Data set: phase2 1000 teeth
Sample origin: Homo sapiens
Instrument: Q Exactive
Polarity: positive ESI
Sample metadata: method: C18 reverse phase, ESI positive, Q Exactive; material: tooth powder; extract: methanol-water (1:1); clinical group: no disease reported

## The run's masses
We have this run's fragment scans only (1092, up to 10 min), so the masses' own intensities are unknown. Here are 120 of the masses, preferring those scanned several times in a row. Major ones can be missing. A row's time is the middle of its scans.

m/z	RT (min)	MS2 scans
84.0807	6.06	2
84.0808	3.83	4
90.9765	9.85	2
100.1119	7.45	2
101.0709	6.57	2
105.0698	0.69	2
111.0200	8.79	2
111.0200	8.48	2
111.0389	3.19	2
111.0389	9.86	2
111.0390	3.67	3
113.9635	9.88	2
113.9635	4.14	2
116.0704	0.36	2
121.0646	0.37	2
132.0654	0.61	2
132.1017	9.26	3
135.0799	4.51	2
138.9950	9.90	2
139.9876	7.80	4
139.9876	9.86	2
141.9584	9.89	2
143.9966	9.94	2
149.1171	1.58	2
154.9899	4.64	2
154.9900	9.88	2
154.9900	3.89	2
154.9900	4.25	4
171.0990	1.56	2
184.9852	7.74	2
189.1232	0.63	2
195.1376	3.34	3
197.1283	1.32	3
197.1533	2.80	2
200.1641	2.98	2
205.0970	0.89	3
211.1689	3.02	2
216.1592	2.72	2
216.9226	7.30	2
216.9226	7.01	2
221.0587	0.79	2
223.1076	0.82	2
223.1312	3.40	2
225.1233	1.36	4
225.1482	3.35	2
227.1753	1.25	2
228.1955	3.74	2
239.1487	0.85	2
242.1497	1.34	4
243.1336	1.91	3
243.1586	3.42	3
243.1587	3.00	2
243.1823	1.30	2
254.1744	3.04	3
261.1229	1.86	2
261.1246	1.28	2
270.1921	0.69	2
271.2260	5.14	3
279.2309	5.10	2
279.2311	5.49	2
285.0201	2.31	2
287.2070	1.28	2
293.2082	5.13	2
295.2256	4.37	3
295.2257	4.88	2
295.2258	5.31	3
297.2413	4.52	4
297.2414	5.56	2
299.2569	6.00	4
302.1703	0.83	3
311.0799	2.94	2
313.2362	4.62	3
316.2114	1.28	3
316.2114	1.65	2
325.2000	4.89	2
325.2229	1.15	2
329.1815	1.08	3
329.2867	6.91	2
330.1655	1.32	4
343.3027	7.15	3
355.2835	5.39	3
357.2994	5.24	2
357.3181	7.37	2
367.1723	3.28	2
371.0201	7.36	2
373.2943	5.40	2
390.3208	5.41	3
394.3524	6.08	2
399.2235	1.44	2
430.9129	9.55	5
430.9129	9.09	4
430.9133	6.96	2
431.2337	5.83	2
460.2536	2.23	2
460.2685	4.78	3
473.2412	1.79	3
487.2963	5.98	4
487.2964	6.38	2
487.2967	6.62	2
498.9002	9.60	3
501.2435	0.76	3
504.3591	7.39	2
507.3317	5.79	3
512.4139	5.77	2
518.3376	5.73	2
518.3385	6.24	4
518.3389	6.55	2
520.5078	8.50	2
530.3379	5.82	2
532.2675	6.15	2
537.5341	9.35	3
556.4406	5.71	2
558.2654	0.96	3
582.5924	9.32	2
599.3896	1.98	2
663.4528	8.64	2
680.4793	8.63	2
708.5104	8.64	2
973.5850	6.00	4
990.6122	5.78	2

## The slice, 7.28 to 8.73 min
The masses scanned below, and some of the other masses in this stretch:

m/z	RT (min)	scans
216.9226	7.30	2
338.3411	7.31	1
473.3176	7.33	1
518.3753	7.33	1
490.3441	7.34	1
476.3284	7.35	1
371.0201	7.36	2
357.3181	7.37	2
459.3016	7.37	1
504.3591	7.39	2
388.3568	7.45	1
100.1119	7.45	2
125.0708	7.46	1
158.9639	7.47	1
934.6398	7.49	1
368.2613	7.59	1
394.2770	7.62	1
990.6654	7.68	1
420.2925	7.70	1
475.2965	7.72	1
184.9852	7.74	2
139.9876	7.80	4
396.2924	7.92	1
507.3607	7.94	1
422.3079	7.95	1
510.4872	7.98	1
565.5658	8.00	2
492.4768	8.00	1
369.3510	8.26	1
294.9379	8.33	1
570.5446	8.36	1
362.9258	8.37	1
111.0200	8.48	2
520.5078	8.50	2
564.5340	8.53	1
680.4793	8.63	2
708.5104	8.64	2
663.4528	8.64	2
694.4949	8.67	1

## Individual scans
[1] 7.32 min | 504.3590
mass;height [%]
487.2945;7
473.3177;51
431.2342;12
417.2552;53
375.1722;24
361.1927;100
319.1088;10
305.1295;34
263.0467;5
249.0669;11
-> Precursor loses CH5N to 473.3177. Tentative formulas, best first: C30H51NO3P+ 0.16. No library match.

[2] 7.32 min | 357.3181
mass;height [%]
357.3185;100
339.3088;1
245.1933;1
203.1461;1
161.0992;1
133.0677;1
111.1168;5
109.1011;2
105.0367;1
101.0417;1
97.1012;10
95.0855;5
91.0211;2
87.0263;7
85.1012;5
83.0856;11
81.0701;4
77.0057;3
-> Best ion formula, uncertain: C22H45OS+. Confidence 0.59.
Annotated peaks:
357.3185: precursor
339.3088: C22H43S+ (H2O lost)
245.1933: C14H29OS+
203.1461: C11H23OS+
161.0992: C8H17OS+
133.0677: C6H13OS+
111.1168: C8H15+
109.1011: C8H13+
105.0367: C4H9OS+
101.0417: C5H9S+
97.1012: C7H13+
95.0855: C7H11+
91.0211: C3H7OS+
87.0263: C4H7S+
85.1012: C6H13+
83.0856: C6H11+
81.0701: C6H9+
77.0057: C2H5OS+

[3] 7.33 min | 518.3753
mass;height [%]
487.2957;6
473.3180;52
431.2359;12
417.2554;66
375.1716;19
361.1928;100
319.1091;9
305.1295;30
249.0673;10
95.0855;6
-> Precursor loses C2H7N to 473.3180. Small ions: 95.0855 C7H11+. Tentative formulas, best first: C31H53NO3P+ 0.18. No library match.

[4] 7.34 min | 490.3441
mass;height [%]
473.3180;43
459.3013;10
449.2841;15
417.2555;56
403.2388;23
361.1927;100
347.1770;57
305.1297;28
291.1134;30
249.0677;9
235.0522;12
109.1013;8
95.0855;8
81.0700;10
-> Best ion formula, uncertain: C29H49NO3P+. Confidence 0.75. Likely class: Benzene and substituted derivatives. This scan alone may not settle the call.
Annotated peaks:
473.3180: C29H46O3P+ (NH3 lost)
459.3013: C28H44O3P+ (CH5N lost)
417.2555: C25H38O3P+ (C4H11N lost)
403.2388: C24H36O3P+ (C5H13N lost)
361.1927: C21H30O3P+
347.1770: C20H28O3P+
305.1297: C17H22O3P+
291.1134: C16H20O3P+
249.0677: C13H14O3P+
235.0522: C12H12O3P+
109.1013: C8H13+
95.0855: C7H11+
81.0700: C6H9+
Ranked candidates for C29H45O3P [M+NH4]+:
29% bis(2,4-ditert-butylphenyl) methyl phosphite, COP(Oc1ccc(C(C)(C)C)cc1C(C)(C)C)Oc1ccc(C(C)(C)C)cc1C(C)(C)C
8% CC(C)(C)c1ccc(OP(C)(=O)Oc2ccc(C(C)(C)C)cc2C(C)(C)C)c(C(C)(C)C)c1
63% none of these

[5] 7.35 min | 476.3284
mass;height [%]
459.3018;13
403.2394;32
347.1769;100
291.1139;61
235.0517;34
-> [M+NH4]+ of C28H43O3P; best candidate, uncertain: bis(2,4-ditert-butylphenyl) hydrogen phosphite, CC(C)(C)c1ccc(OP(O)Oc2ccc(C(C)(C)C)cc2C(C)(C)C)c(C(C)(C)C)c1. Confidence 0.57. Likely class: Benzene and substituted derivatives.
Annotated peaks:
459.3018: C28H44O3P+ (NH3 lost)
403.2394: C24H36O3P+ (C4H11N lost)
347.1769: C20H28O3P+
291.1139: C16H20O3P+
235.0517: C12H12O3P+
Ranked candidates for C28H43O3P [M+NH4]+:
57% bis(2,4-ditert-butylphenyl) hydrogen phosphite, CC(C)(C)c1ccc(OP(O)Oc2ccc(C(C)(C)C)cc2C(C)(C)C)c(C(C)(C)C)c1
43% none of these

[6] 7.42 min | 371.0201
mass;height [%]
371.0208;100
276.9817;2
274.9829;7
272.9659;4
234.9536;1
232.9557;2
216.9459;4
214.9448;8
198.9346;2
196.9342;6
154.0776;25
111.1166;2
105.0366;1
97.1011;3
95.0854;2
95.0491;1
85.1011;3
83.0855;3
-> Likely inorganic or metal-containing ion. Confidence 0.80.

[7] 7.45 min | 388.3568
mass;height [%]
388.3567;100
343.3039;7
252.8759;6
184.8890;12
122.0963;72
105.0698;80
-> [M+H]+ of C26H45NO; a weak lead is N-(2-phenylethyl)octadecanamide, CCCCCCCCCCCCCCCCCC(=O)NCCc1ccccc1 or something close to it. The candidate was generated in silico. Confidence 0.67. Likely class: Fatty Acyls.
Annotated peaks:
388.3567: precursor
122.0963: C8H12N+
105.0698: C8H9+

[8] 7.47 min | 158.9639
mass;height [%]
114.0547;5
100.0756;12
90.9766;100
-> Likely salt cluster ion. This scan alone may not settle the call. Confidence 0.78.

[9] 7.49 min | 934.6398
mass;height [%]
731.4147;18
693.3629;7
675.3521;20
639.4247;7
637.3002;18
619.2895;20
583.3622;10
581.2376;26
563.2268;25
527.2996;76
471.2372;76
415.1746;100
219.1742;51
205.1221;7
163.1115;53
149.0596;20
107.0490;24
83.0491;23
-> [M+NH4]+ of C56H84O10, probably CC(C)(C)c1cc(CCC(=O)OCC(CO)(COC(=O)CCc2cc(C(C)(C)C)c(O)c(C(C)(C)C)c2)COC(=O)CCc2cc(C(C)(C)C)c(O)c(C(C)(C)C)c2)cc(C(C)(C)C)c1O. Confidence 0.75.
Annotated peaks:
693.3629: C40H53O10+
639.4247: C39H59O7+
637.3002: C36H45O10+
583.3622: C35H51O7+
581.2376: C32H37O10+
527.2996: C31H43O7+
471.2372: C27H35O7+
415.1746: C23H27O7+
219.1742: C15H23O+ (piece *Cc1cc(C(C)(C)C)c(O)c(C(C)(C)C)c1)
205.1221: C13H17O2+
163.1115: C11H15O+
149.0596: C9H9O2+
107.0490: C7H7O+ hydroxybenzyl
83.0491: C5H7O+
Ranked candidates for C56H84O10 [M+NH4]+:
75% CC(C)(C)c1cc(CCC(=O)OCC(CO)(COC(=O)CCc2cc(C(C)(C)C)c(O)c(C(C)(C)C)c2)COC(=O)CCc2cc(C(C)(C)C)c(O)c(C(C)(C)C)c2)cc(C(C)(C)C)c1O
25% none of these

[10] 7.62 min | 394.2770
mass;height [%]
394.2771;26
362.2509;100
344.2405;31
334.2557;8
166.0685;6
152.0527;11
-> Best ion formula, uncertain: C23H40NO2S+. This scan alone may not settle the call. Confidence 0.69.
Annotated peaks:
394.2771: precursor
362.2509: C22H36NOS+ (CH4O lost)
344.2405: C22H34NS+
334.2557: C21H36NS+ (C2H4O2 lost)
166.0685: C9H12NS+
152.0527: C8H10NS+

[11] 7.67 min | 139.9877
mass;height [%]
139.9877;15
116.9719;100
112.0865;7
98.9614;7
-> Likely inorganic or metal-containing ion. This scan alone may not settle the call. Confidence 0.78.

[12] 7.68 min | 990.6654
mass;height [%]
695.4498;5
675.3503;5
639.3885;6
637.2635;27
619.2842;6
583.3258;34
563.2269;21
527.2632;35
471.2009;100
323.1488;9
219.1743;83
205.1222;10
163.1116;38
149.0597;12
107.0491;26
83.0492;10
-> Small ions: 107.0491 C7H7O+, 83.0492 C5H7O+. No formula scored well. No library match.

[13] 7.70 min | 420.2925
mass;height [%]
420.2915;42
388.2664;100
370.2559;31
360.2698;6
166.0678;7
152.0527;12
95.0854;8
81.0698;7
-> Precursor loses CH4O to 388.2664. Small ions: 95.0854 C7H11+, 81.0698 C6H9+. Tentative formulas, best first: C25H42NO2S+ 0.36. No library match.

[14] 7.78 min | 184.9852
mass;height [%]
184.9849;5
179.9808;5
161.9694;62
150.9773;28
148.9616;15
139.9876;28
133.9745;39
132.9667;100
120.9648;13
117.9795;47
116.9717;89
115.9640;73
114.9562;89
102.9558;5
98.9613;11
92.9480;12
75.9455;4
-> Likely inorganic or metal-containing ion. Confidence 0.80.

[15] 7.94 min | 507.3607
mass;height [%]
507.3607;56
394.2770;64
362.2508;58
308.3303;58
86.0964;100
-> Small ions: 86.0964 C5H12N+. Possible markers: 86.0964 (leucine or isoleucine immonium). Tentative formulas, best first: C29H51N2O3S+ 0.48. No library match.

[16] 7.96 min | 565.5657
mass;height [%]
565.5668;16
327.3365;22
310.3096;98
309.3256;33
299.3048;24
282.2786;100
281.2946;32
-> Likely N-[2-(hexadecanoylamino)ethyl]octadecanamide, CCCCCCCCCCCCCCCCCC(=O)NCCNC(=O)CCCCCCCCCCCCCCC or a close isomer (C36H72N2O2, [M+H]+). Confidence 0.73. Likely class: Fatty Acyls.
Annotated peaks:
565.5668: precursor
327.3365: C20H43N2O+
310.3096: C20H40NO+
309.3256: C20H41N2+
299.3048: C18H39N2O+
282.2786: C18H36NO+
281.2946: C18H37N2+

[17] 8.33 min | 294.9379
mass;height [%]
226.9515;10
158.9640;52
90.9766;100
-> Likely salt cluster ion. Confidence 0.80.

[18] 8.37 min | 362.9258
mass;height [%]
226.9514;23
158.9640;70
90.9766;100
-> Likely salt cluster ion. Confidence 0.80.

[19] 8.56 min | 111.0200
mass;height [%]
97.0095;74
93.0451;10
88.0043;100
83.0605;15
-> Best ion formula, uncertain: C2H8O3P+. This scan alone may not settle the call.

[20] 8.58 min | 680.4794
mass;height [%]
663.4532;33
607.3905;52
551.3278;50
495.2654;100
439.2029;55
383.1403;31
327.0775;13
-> [M+NH4]+ of C42H63O4P, probably Tris(2,4-di-tert-butylphenyl)phosphate, CC(C)(C)c1ccc(OP(=O)(Oc2ccc(C(C)(C)C)cc2C(C)(C)C)Oc2ccc(C(C)(C)C)cc2C(C)(C)C)c(C(C)(C)C)c1. Confidence 0.84. Likely class: Organic phosphoric acids and derivatives.
Annotated peaks:
663.4532: C42H64O4P+ (NH3 lost)
607.3905: C38H56O4P+ (C4H11N lost)
551.3278: C34H48O4P+
495.2654: C30H40O4P+
439.2029: C26H32O4P+
383.1403: C22H24O4P+
327.0775: C18H16O4P+
Ranked candidates for C42H63O4P [M+NH4]+:
84% Tris(2,4-di-tert-butylphenyl)phosphate, CC(C)(C)c1ccc(OP(=O)(Oc2ccc(C(C)(C)C)cc2C(C)(C)C)Oc2ccc(C(C)(C)C)cc2C(C)(C)C)c(C(C)(C)C)c1
16% none of these

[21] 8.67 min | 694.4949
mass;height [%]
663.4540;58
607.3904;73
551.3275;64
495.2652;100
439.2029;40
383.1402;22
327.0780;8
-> Precursor loses CH5N to 663.4540. Tentative formulas, best first: C43H69NO4P+ 0.17. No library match.

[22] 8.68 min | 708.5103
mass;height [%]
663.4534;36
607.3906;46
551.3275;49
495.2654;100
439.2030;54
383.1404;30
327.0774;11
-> Best ion formula, uncertain: C45H71ClNO3+. This scan alone may not settle the call. Confidence 0.76.
Annotated peaks:
663.4534: C43H64ClO3+ (C2H7N lost)
607.3906: C39H56ClO3+
551.3275: C35H48ClO3+
495.2654: C31H40ClO3+
439.2030: C27H32ClO3+
383.1404: C23H24ClO3+
327.0774: C19H16ClO3+

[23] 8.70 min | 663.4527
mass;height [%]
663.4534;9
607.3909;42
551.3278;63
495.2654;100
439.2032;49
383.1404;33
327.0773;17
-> Elutes with scan 20, and the two masses fit one molecule, C42H63O4P, as [M+NH4]+ there and [M+H]+ here. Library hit: Tris(2,4-di-tert-butylphenyl)phosphate; C42H63O4P; [M+H]+; CC(C)(C)c1cc(C(C)(C)C)ccc1OP(=O)(Oc1ccc(C(C)(C)C)cc1C(C)(C)C)Oc1ccc(C(C)(C)C)cc1C(C)(C)C. Class: Organic phosphoric acids and derivatives.
Annotated peaks:
663.4534: precursor
607.3909: C38H56O4P+ (C4H8 lost)
551.3278: C34H48O4P+
495.2654: C30H40O4P+
439.2032: C26H32O4P+
383.1404: C22H24O4P+

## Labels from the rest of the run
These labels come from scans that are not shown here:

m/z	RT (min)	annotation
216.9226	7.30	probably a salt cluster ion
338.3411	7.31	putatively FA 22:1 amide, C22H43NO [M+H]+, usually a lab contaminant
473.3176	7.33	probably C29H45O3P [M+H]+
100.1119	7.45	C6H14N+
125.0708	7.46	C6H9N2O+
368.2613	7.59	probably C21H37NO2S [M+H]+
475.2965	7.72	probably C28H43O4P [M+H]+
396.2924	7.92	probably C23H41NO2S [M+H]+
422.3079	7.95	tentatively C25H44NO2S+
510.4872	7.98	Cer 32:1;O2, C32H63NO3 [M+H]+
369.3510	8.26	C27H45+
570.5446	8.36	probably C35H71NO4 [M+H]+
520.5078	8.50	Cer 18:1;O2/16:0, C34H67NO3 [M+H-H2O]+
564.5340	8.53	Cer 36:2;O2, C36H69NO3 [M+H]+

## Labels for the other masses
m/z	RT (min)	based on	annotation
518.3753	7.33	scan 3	not assigned
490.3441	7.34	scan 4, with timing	probably [M+NH4]+ of the molecule that gives 473.3176 (C29H45O3P)
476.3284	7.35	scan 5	tentatively bis(2,4-ditert-butylphenyl) hydrogen phosphite, C28H43O3P [M+NH4]+, usually a lab contaminant
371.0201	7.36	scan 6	probably an inorganic or metal-containing ion
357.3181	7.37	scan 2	tentatively C22H45OS+
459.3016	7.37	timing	probably [M+H]+ of the molecule that gives 476.3284 (C28H43O3P), usually a lab contaminant
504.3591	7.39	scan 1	not assigned
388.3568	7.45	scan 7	tentatively N-(2-phenylethyl)octadecanamide or an isomer, C26H45NO [M+H]+
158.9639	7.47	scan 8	probably a salt cluster ion
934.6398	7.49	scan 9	likely CC(C)(C)c1cc(CCC(=O)OCC(CO)(COC(=O)CCc2cc(C(C)(C)C)c(O)c(C(C)(C)C)c2)COC(=O)CCc2cc(C(C)(C)C)c(O)c(C(C)(C)C)c2)cc(C(C)(C)C)c1O, C56H84O10 [M+NH4]+, usually a lab contaminant
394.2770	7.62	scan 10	tentatively C23H40NO2S+
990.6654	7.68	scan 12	not assigned
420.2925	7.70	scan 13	not assigned
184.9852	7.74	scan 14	probably an inorganic or metal-containing ion
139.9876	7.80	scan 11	probably an inorganic or metal-containing ion
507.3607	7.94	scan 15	not assigned
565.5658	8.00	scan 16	likely N-[2-(hexadecanoylamino)ethyl]octadecanamide or an isomer, C36H72N2O2 [M+H]+, usually a lab contaminant
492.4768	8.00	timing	probably [M+H-H2O]+ of the molecule that gives 510.4872 (Cer 32:1;O2)
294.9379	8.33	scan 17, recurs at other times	probably a salt cluster ion (perhaps background, or a peak's tail)
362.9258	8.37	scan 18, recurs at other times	probably a salt cluster ion (perhaps background, or a peak's tail)
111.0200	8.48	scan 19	tentatively C2H8O3P+
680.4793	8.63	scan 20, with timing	probably [M+NH4]+ of the molecule that gives 663.4528 (putatively Tris(2,4-di-tert-butylphenyl)phosphate), usually a lab contaminant
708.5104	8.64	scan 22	tentatively C45H71ClNO3+
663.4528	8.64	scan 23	putatively Tris(2,4-di-tert-butylphenyl)phosphate, C42H63O4P [M+H]+, usually a lab contaminant
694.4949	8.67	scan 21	not assigned

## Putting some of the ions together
- At 7.33 min, 2 masses probably come from one molecule, C29H45O3P: 473.3176 [M+H]+ and 490.3441 [M+NH4]+.
- At 7.35 min, 2 masses probably come from one molecule, tentatively bis(2,4-ditert-butylphenyl) hydrogen phosphite (C28H43O3P), usually a lab contaminant: 476.3284 [M+NH4]+ and 459.3016 [M+H]+.
- At 7.98 min, 2 masses probably come from one molecule, Cer 32:1;O2 (C32H63NO3): 510.4872 [M+H]+ and 492.4768 [M+H-H2O]+.
- At 8.64 min, 2 masses probably come from one molecule, putatively Tris(2,4-di-tert-butylphenyl)phosphate (C42H63O4P), usually a lab contaminant: 663.4528 [M+H]+ and 680.4793 [M+NH4]+.